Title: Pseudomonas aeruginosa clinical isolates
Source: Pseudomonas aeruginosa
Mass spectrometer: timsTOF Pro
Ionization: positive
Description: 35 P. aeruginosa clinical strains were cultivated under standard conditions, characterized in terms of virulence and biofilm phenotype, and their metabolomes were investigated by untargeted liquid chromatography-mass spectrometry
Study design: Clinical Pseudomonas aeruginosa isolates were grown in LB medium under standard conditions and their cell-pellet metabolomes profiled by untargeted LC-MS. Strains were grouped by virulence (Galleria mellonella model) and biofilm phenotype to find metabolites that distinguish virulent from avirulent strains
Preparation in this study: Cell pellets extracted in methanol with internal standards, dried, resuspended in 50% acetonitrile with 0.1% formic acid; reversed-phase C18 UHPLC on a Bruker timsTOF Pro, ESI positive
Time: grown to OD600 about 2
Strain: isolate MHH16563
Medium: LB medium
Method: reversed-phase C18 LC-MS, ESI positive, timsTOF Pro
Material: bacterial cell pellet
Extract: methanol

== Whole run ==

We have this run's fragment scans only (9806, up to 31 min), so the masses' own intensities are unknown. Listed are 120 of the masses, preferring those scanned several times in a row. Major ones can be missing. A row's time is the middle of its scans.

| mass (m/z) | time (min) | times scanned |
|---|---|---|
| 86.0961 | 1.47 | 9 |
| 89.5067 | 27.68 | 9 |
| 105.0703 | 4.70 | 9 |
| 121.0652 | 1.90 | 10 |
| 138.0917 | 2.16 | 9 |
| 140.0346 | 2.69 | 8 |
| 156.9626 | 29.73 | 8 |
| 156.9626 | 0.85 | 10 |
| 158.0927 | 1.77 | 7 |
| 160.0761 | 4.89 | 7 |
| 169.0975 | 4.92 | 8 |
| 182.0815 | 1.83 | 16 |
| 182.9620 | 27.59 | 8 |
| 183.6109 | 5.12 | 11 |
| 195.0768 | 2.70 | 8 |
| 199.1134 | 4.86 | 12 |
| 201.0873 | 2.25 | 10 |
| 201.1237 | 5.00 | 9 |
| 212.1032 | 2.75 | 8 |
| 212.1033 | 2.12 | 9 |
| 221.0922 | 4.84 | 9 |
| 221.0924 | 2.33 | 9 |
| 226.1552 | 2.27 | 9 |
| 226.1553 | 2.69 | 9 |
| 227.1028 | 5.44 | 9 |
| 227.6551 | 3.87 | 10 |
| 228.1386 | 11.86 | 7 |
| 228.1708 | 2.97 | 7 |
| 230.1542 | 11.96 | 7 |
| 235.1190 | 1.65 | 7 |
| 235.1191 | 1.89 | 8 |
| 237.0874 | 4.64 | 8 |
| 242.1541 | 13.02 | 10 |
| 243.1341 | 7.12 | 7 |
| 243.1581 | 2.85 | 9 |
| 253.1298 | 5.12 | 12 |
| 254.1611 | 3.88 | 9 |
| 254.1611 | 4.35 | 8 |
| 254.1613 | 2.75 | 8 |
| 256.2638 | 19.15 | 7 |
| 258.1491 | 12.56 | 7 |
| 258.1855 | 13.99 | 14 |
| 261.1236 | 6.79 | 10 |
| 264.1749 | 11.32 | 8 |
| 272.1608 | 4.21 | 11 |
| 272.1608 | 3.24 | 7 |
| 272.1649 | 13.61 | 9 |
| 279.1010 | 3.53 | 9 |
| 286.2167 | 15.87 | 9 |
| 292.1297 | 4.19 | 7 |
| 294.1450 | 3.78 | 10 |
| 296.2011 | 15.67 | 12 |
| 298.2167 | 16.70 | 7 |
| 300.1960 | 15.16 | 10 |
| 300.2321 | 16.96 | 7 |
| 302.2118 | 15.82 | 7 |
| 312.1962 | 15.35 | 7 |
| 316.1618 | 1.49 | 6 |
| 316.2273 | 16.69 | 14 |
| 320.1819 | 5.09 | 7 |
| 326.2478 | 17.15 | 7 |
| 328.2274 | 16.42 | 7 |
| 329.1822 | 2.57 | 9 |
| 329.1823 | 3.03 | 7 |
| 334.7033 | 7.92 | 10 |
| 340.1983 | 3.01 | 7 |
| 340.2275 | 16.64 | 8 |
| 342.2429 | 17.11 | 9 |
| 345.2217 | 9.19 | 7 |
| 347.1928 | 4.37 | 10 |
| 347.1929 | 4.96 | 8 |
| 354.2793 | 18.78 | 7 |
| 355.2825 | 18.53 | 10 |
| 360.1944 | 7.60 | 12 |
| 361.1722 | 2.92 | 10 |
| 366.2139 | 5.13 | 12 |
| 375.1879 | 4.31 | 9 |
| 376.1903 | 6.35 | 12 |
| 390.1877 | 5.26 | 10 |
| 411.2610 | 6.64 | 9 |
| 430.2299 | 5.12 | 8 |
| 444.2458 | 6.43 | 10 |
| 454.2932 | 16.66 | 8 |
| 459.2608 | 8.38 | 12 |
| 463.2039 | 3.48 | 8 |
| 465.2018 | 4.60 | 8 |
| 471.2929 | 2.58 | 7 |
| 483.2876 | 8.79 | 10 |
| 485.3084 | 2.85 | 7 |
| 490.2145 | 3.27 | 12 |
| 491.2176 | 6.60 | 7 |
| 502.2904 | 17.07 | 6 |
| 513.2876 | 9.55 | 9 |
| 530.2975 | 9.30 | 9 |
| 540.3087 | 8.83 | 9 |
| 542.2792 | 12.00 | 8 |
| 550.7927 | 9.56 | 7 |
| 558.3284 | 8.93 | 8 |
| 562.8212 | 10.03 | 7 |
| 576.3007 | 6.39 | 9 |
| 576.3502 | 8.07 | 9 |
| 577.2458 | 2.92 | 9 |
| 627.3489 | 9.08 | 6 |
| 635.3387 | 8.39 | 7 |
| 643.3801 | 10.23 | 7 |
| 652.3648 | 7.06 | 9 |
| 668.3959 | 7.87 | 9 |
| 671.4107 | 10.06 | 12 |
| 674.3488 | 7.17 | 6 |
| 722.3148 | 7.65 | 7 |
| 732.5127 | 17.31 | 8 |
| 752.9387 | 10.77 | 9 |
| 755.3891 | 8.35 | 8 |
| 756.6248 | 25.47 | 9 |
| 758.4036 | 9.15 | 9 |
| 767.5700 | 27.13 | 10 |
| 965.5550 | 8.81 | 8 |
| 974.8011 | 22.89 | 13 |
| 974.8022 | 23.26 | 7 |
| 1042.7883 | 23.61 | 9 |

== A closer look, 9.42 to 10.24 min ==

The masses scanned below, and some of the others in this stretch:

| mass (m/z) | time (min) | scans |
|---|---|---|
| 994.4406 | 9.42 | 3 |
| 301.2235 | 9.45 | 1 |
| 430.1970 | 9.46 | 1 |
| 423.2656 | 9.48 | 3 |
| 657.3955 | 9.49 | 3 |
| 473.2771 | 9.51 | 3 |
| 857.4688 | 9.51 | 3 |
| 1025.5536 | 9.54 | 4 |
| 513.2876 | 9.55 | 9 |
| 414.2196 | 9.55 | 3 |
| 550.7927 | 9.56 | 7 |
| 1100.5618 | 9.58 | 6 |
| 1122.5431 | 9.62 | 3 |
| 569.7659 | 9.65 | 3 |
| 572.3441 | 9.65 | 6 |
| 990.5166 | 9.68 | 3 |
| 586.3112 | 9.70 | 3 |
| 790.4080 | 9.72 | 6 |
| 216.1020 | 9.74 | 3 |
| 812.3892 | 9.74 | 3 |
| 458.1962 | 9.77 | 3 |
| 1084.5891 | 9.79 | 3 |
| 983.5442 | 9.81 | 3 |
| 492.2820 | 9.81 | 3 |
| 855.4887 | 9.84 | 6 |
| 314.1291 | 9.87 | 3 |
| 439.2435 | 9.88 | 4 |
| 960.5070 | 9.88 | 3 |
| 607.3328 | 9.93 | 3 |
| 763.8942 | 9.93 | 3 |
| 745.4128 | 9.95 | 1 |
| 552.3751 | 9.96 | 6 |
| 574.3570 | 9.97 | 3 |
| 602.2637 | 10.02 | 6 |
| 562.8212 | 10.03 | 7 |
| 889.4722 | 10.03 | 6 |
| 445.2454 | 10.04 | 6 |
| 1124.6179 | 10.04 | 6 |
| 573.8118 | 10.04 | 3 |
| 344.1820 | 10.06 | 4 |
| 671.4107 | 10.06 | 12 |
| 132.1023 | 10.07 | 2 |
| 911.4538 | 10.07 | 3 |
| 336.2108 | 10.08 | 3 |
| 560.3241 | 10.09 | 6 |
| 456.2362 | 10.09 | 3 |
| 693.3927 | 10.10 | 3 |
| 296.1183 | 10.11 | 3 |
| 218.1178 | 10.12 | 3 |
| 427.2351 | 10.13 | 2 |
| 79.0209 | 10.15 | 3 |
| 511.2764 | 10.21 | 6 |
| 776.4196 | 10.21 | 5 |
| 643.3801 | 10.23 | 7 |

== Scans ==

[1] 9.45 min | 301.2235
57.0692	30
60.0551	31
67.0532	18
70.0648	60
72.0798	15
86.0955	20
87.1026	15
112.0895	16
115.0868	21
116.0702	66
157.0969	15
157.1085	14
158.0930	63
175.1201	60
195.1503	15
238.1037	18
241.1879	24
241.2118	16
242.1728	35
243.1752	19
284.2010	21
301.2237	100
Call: Likely formula C14H28N4O3 ([M+H]+, ion C14H29N4O3+). Estimated probability 0.80. Class: Carboxylic acids and derivatives.
Assigned peaks:
  m/z 57.0692 C4H9+
  m/z 70.0648 C4H8N+
  m/z 115.0868 C5H11N2O+
  m/z 116.0702 C5H10NO2+
  m/z 157.0969 C7H13N2O2+
  m/z 157.1085 C6H13N4O+
  m/z 158.0930 C6H12N3O2+
  m/z 175.1201 C6H15N4O2+
  m/z 195.1503 C11H19N2O+
  m/z 301.2237 precursor

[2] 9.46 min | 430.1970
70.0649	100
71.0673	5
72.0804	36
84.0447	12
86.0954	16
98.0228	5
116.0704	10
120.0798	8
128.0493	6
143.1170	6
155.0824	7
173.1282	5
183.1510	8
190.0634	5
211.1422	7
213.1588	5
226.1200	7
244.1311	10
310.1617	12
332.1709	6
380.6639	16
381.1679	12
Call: Ion formula probably C22H28N3O6+. Estimated probability 0.58.
Assigned peaks:
  m/z 70.0649 C4H8N+
  m/z 72.0804 C4H10N+
  m/z 84.0447 C4H6NO+
  m/z 116.0704 C5H10NO2+
  m/z 128.0493 C9H6N+
  m/z 155.0824 C7H11N2O2+
  m/z 173.1282 C8H17N2O2+
  m/z 381.1679 C21H23N3O4+•

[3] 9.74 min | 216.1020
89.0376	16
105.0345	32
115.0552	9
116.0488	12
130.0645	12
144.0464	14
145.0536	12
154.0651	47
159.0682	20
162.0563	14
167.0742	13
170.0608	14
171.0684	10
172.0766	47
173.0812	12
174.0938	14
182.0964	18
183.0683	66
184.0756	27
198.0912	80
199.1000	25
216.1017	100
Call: Losses from the precursor: H2O to 198.0912, CH4O to 184.0756, C2H6O to 170.0608. Candidate ion formulas, none certain: C13H14NO2+, score 0.96. If right, neutral C13H13NO2, [M+H]+. If C13H14NO2+: fragment formulas: 198.0912 C13H12NO+, 184.0756 C12H10NO+, 172.0766 C11H10NO+, 170.0608 C11H8NO+, 154.0651 C11H8N+, 130.0645 C9H8N+, 116.0488 C8H6N+, 115.0552 C9H7+, 105.0345 C7H5O+.

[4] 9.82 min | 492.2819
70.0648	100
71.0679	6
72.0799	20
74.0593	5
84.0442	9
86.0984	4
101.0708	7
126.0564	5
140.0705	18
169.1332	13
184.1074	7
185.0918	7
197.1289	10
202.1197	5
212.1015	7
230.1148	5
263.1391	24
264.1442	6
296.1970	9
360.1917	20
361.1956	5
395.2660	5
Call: Likely formula C24H34N4O6 ([M+NH4]+, ion C24H38N5O6+). Estimated probability 0.77.
Assigned peaks:
  m/z 70.0648 C4H8N+
  m/z 74.0593 C3H8NO+
  m/z 84.0442 C4H6NO+
  m/z 101.0708 C4H9N2O+
  m/z 140.0705 C7H10NO2+
  m/z 169.1332 C9H17N2O+
  m/z 185.0918 C8H13N2O3+
  m/z 197.1289 C10H17N2O2+
  m/z 202.1197 C8H16N3O3+
  m/z 230.1148 C9H16N3O4+
  m/z 263.1391 C14H19N2O3+
  m/z 296.1970 C15H26N3O3+
  m/z 360.1917 C19H26N3O4+
  m/z 395.2660 C20H35N4O4+ (loss of C4H3NO2)

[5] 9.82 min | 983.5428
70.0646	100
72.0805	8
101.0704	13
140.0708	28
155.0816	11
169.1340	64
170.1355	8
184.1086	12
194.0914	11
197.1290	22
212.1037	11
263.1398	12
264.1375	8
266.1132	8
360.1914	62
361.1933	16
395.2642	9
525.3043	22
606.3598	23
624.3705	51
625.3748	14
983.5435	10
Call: Small ions: 169.1340 C9H17N2O+, 155.0816 C7H11N2O2+, 140.0708 C7H10NO2+, 72.0805 C4H10N+.

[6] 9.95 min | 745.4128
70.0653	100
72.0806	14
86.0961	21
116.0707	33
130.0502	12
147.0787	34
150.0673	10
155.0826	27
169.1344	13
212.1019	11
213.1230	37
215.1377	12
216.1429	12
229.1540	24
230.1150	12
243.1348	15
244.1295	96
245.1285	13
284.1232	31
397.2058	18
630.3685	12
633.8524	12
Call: Small ions: 169.1344 C9H17N2O+, 130.0502 C5H8NO3+, 116.0707 C5H10NO2+, 86.0961 C5H12N+, 72.0806 C4H10N+, 70.0653 C4H8N+.

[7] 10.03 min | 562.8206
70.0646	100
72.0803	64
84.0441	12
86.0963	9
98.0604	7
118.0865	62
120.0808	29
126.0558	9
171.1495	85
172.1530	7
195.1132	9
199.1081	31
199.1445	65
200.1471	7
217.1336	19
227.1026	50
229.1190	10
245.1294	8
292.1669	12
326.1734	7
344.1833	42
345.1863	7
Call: Small ions: 171.1495 C9H19N2O+, 126.0558 C6H8NO2+, 120.0808 C8H10N+, 118.0865 C5H12NO2+, 98.0604 C5H8NO+, 86.0963 C5H12N+, 84.0441 C4H6NO+, 72.0803 C4H10N+.

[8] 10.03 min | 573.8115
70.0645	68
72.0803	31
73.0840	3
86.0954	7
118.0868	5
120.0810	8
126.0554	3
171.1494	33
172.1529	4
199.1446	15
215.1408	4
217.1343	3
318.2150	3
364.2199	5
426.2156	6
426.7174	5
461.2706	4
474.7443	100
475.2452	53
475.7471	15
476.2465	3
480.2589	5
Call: Small ions: 171.1494 C9H19N2O+, 120.0810 C8H10N+, 72.0803 C4H10N+.

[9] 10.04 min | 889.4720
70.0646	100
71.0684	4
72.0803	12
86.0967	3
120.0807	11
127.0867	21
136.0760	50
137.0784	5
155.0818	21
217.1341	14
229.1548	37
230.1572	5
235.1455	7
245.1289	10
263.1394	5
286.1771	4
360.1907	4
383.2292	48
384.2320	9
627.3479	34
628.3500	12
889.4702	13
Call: Small ions: 155.0818 C7H11N2O2+, 136.0760 C8H10NO+, 127.0867 C6H11N2O+, 120.0807 C8H10N+, 72.0803 C4H10N+.

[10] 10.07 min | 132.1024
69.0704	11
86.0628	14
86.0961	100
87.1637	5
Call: [M+H]+ of C6H13NO2; a weak lead is Isoleucine, CCC(C)C(N)C(=O)O or something close to it. Estimated probability 0.53. Class: Carboxylic acids and derivatives.
Candidates for C6H13NO2 [M+H]+, with the chance of each:
  Isoleucine, CCC(C)C(N)C(=O)O (0.26)
  Leucine, CC(C)CC(N)C(=O)O (0.09)
  Norleucine, CCCCC(N)C(=O)O (0.03)
  none of these (0.62)
Assigned peaks:
  m/z 69.0704 C5H9+ (loss of CH5NO2)
  m/z 86.0961 C5H12N+ (loss of CH2O2)

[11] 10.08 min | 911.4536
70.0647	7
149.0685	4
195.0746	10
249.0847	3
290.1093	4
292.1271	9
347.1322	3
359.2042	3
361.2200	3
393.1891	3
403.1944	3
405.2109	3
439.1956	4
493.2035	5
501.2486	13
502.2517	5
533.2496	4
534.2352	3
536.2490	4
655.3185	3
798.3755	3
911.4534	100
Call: Small ions: 70.0647 C4H8N+.

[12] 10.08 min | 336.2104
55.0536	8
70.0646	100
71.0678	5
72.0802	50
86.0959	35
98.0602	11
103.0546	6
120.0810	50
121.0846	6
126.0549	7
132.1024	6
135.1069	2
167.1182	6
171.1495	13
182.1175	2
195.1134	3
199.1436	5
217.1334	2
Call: Small ions: 171.1495 C9H19N2O+, 167.1182 C9H15N2O+, 132.1024 C6H14NO2+, 126.0549 C6H8NO2+, 120.0810 C8H10N+, 103.0546 C8H7+, 98.0602 C5H8NO+, 86.0959 C5H12N+, 70.0646 C4H8N+.

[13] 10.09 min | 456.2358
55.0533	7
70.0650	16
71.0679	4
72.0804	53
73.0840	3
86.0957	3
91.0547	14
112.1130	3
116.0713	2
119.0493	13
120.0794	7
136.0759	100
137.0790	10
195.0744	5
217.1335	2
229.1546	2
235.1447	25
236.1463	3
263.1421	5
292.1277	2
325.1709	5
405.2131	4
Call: Small ions: 136.0759 C8H10NO+, 91.0547 C7H7+, 72.0804 C4H10N+, 70.0650 C4H8N+.

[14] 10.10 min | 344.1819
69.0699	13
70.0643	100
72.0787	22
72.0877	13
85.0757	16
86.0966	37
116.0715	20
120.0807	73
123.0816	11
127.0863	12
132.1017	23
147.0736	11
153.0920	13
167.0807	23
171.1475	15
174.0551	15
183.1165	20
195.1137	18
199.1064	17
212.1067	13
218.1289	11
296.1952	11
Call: Ion formula probably C15H26N3O6+. Estimated probability 0.58.
Candidates for C15H25N3O6 [M+H]+, with the chance of each:
  Pro-Asp-Ile, CCC(C)C(NC(=O)C(CC(=O)O)NC(=O)C1CCCN1)C(=O)O (0.38)
  none of these (0.62)
Assigned peaks:
  m/z 69.0699 C5H9+
  m/z 70.0643 C4H8N+
  m/z 85.0757 C4H9N2+
  m/z 86.0966 C5H12N+
  m/z 116.0715 C5H10NO2+
  m/z 120.0807 C8H10N+
  m/z 123.0816 C8H11O+
  m/z 127.0863 C6H11N2O+
  m/z 132.1017 C6H14NO2+
  m/z 153.0920 C9H13O2+
  m/z 174.0551 C10H8NO2+
  m/z 183.1165 C14H15+
  m/z 195.1137 C10H15N2O2+
  m/z 212.1067 C14H14NO+
  m/z 218.1289 C12H16N3O+

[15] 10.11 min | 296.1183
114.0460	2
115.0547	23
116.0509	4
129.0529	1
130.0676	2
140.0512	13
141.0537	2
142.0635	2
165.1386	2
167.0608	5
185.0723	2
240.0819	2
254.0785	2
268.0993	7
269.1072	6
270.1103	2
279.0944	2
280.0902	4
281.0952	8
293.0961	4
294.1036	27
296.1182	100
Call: Likely formula C20H13N3 ([M+H]+, ion C20H14N3+).

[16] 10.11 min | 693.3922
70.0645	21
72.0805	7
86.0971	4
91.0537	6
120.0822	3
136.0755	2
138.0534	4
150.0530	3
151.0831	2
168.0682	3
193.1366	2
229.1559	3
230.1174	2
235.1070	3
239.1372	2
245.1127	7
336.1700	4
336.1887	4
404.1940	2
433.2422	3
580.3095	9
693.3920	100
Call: Small ions: 86.0971 C5H12N+, 72.0805 C4H10N+.

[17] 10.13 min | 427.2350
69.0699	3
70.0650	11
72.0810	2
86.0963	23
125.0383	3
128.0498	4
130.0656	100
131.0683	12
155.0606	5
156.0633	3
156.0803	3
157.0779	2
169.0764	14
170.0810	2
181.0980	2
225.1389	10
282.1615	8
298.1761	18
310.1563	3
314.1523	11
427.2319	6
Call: Ion formula probably C23H31N4O4+. Estimated probability 0.51.
Assigned peaks:
  m/z 70.0650 C4H8N+
  m/z 86.0963 C5H12N+
  m/z 130.0656 C9H8N+
  m/z 155.0606 C10H7N2+
  m/z 169.0764 C11H9N2+
  m/z 225.1389 C15H17N2+
  m/z 282.1615 C17H20N3O+
  m/z 298.1761 C14H24N3O4+
  m/z 427.2319 precursor

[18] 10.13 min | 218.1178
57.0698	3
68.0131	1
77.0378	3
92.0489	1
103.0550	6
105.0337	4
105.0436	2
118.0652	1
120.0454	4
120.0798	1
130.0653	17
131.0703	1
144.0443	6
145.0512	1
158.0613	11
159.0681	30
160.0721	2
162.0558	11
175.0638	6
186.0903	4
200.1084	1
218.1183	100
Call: Likely formula C13H15NO2 ([M+H]+, ion C13H16NO2+). Estimated probability 0.99. Class: Quinolines and derivatives.
Candidates for C13H15NO2 [M+H]+, with the chance of each:
  CC(C)Cc1cc(=O)c2ccccc2n1O (in silico) (0.06)
  2-butyl-1-hydroxyquinolin-4-one, CCCCc1cc(=O)c2ccccc2n1O (0.05)
  3-butyl-4-hydroxyquinolin-2(1H)-one, CCCCc1c(O)c2ccccc2[nH]c1=O (0.04)
  none of these (0.85)
Assigned peaks:
  m/z 57.0698 C4H9+
  m/z 68.0131 C3H2NO+
  m/z 77.0378 C6H5+
  m/z 92.0489 C6H6N+
  m/z 103.0550 C8H7+
  m/z 105.0337 C7H5O+
  m/z 120.0454 C7H6NO+ (loss of C6H10O)
  m/z 130.0653 C9H8N+ (loss of C4H8O2)
  m/z 144.0443 C9H6NO+ (loss of C4H10O)
  m/z 158.0613 C10H8NO+ (loss of C3H8O)
  m/z 159.0681 C10H9NO+•
  m/z 162.0558 C9H8NO2+ (loss of C4H8)
  m/z 175.0638 C10H9NO2+•
  m/z 218.1183 precursor

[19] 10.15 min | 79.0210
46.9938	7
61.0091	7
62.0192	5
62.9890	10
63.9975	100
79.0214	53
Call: [M+H]+ of C2H6OS, probably Dimethyl sulfoxide, C[S+](C)[O-]. Estimated probability 0.78.
Candidates for C2H6OS [M+H]+, with the chance of each:
  Dimethyl sulfoxide, C[S+](C)[O-] (0.78)
  none of these (0.22)

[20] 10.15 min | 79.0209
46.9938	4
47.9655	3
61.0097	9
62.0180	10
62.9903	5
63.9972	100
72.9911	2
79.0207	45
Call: [M+H]+ of C2H6OS, probably Dimethyl sulfoxide, C[S+](C)[O-]. Estimated probability 0.78.
Candidates for C2H6OS [M+H]+, with the chance of each:
  Dimethyl sulfoxide, C[S+](C)[O-] (0.78)
  none of these (0.22)
Assigned peaks:
  m/z 62.9903 CH3OS+ (loss of CH4)
  m/z 79.0207 precursor

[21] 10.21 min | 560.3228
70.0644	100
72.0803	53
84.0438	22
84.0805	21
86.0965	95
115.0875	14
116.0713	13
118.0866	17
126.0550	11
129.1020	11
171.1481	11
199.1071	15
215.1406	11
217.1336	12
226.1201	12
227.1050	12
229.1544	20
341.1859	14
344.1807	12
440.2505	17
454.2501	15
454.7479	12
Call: Small ions: 126.0550 C6H8NO2+, 118.0866 C5H12NO2+, 116.0713 C5H10NO2+, 86.0965 C5H12N+, 84.0805 C5H10N+, 72.0803 C4H10N+.

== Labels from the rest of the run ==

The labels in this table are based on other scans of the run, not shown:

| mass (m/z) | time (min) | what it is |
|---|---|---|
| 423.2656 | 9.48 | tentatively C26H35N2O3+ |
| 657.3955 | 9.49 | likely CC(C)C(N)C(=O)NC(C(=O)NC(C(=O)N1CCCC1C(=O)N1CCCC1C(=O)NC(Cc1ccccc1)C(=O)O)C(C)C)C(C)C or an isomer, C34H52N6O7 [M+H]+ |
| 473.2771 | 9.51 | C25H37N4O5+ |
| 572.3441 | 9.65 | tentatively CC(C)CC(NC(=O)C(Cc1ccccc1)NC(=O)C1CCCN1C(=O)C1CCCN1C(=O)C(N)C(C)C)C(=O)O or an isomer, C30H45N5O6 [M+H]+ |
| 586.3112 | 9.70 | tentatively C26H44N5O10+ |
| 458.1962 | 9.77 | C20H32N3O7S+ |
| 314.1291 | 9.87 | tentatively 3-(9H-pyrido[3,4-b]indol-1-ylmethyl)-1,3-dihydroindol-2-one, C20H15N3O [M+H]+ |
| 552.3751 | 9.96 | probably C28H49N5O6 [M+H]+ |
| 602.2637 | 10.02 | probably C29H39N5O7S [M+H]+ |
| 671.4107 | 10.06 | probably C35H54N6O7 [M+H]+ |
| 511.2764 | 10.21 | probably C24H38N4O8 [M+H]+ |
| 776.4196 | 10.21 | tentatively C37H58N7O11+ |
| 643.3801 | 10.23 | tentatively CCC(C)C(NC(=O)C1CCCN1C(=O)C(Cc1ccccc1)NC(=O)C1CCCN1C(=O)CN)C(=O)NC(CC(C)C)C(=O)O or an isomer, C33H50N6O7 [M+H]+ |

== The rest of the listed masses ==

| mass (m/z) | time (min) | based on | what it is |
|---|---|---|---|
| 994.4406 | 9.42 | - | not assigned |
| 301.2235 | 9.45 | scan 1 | probably C14H28N4O3 [M+H]+ |
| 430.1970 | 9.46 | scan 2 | tentatively C22H28N3O6+ |
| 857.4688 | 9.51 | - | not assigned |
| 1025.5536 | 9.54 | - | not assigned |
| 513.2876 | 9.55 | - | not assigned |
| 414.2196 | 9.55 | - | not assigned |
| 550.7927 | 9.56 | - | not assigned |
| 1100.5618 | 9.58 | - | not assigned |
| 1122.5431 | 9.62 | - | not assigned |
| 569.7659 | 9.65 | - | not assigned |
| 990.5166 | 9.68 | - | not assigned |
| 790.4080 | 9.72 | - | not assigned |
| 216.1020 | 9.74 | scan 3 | not assigned |
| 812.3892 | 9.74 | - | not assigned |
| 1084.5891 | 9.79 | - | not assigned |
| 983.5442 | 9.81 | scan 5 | not assigned |
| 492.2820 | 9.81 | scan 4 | probably C24H34N4O6 [M+NH4]+ |
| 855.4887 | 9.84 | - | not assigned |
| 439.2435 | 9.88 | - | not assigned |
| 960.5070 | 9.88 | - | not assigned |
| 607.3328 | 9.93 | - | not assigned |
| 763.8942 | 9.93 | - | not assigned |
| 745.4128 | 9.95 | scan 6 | not assigned |
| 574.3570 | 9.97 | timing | probably [M+Na]+ of the molecule that gives 552.3751 (C28H49N5O6) |
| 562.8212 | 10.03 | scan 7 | not assigned |
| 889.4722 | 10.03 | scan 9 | not assigned |
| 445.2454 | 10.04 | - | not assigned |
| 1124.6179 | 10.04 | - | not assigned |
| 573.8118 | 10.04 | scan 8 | not assigned |
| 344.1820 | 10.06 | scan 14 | tentatively C15H26N3O6+ |
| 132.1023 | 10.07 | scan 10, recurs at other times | tentatively Isoleucine or an isomer, C6H13NO2 [M+H]+ (perhaps background, or a peak's tail) |
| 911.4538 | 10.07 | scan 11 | not assigned |
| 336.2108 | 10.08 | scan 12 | not assigned |
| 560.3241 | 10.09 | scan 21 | not assigned |
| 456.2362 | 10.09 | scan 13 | not assigned |
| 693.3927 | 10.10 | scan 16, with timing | probably [M+Na]+ of the molecule that gives 671.4107 (C35H54N6O7) |
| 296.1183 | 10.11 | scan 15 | probably C20H13N3 [M+H]+ |
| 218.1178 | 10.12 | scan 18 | probably C13H15NO2 [M+H]+ |
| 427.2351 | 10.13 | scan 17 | tentatively C23H31N4O4+ |
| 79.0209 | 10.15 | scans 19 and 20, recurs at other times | likely Dimethyl sulfoxide, C2H6OS [M+H]+, usually a lab contaminant (perhaps background, or a peak's tail) |

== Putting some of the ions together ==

- At 9.96 min, 2 masses probably come from one molecule, C28H49N5O6: 552.3751 [M+H]+ and 574.3570 [M+Na]+.
- At 10.06 min, 2 masses probably come from one molecule, C35H54N6O7: 671.4107 [M+H]+ and 693.3927 [M+Na]+.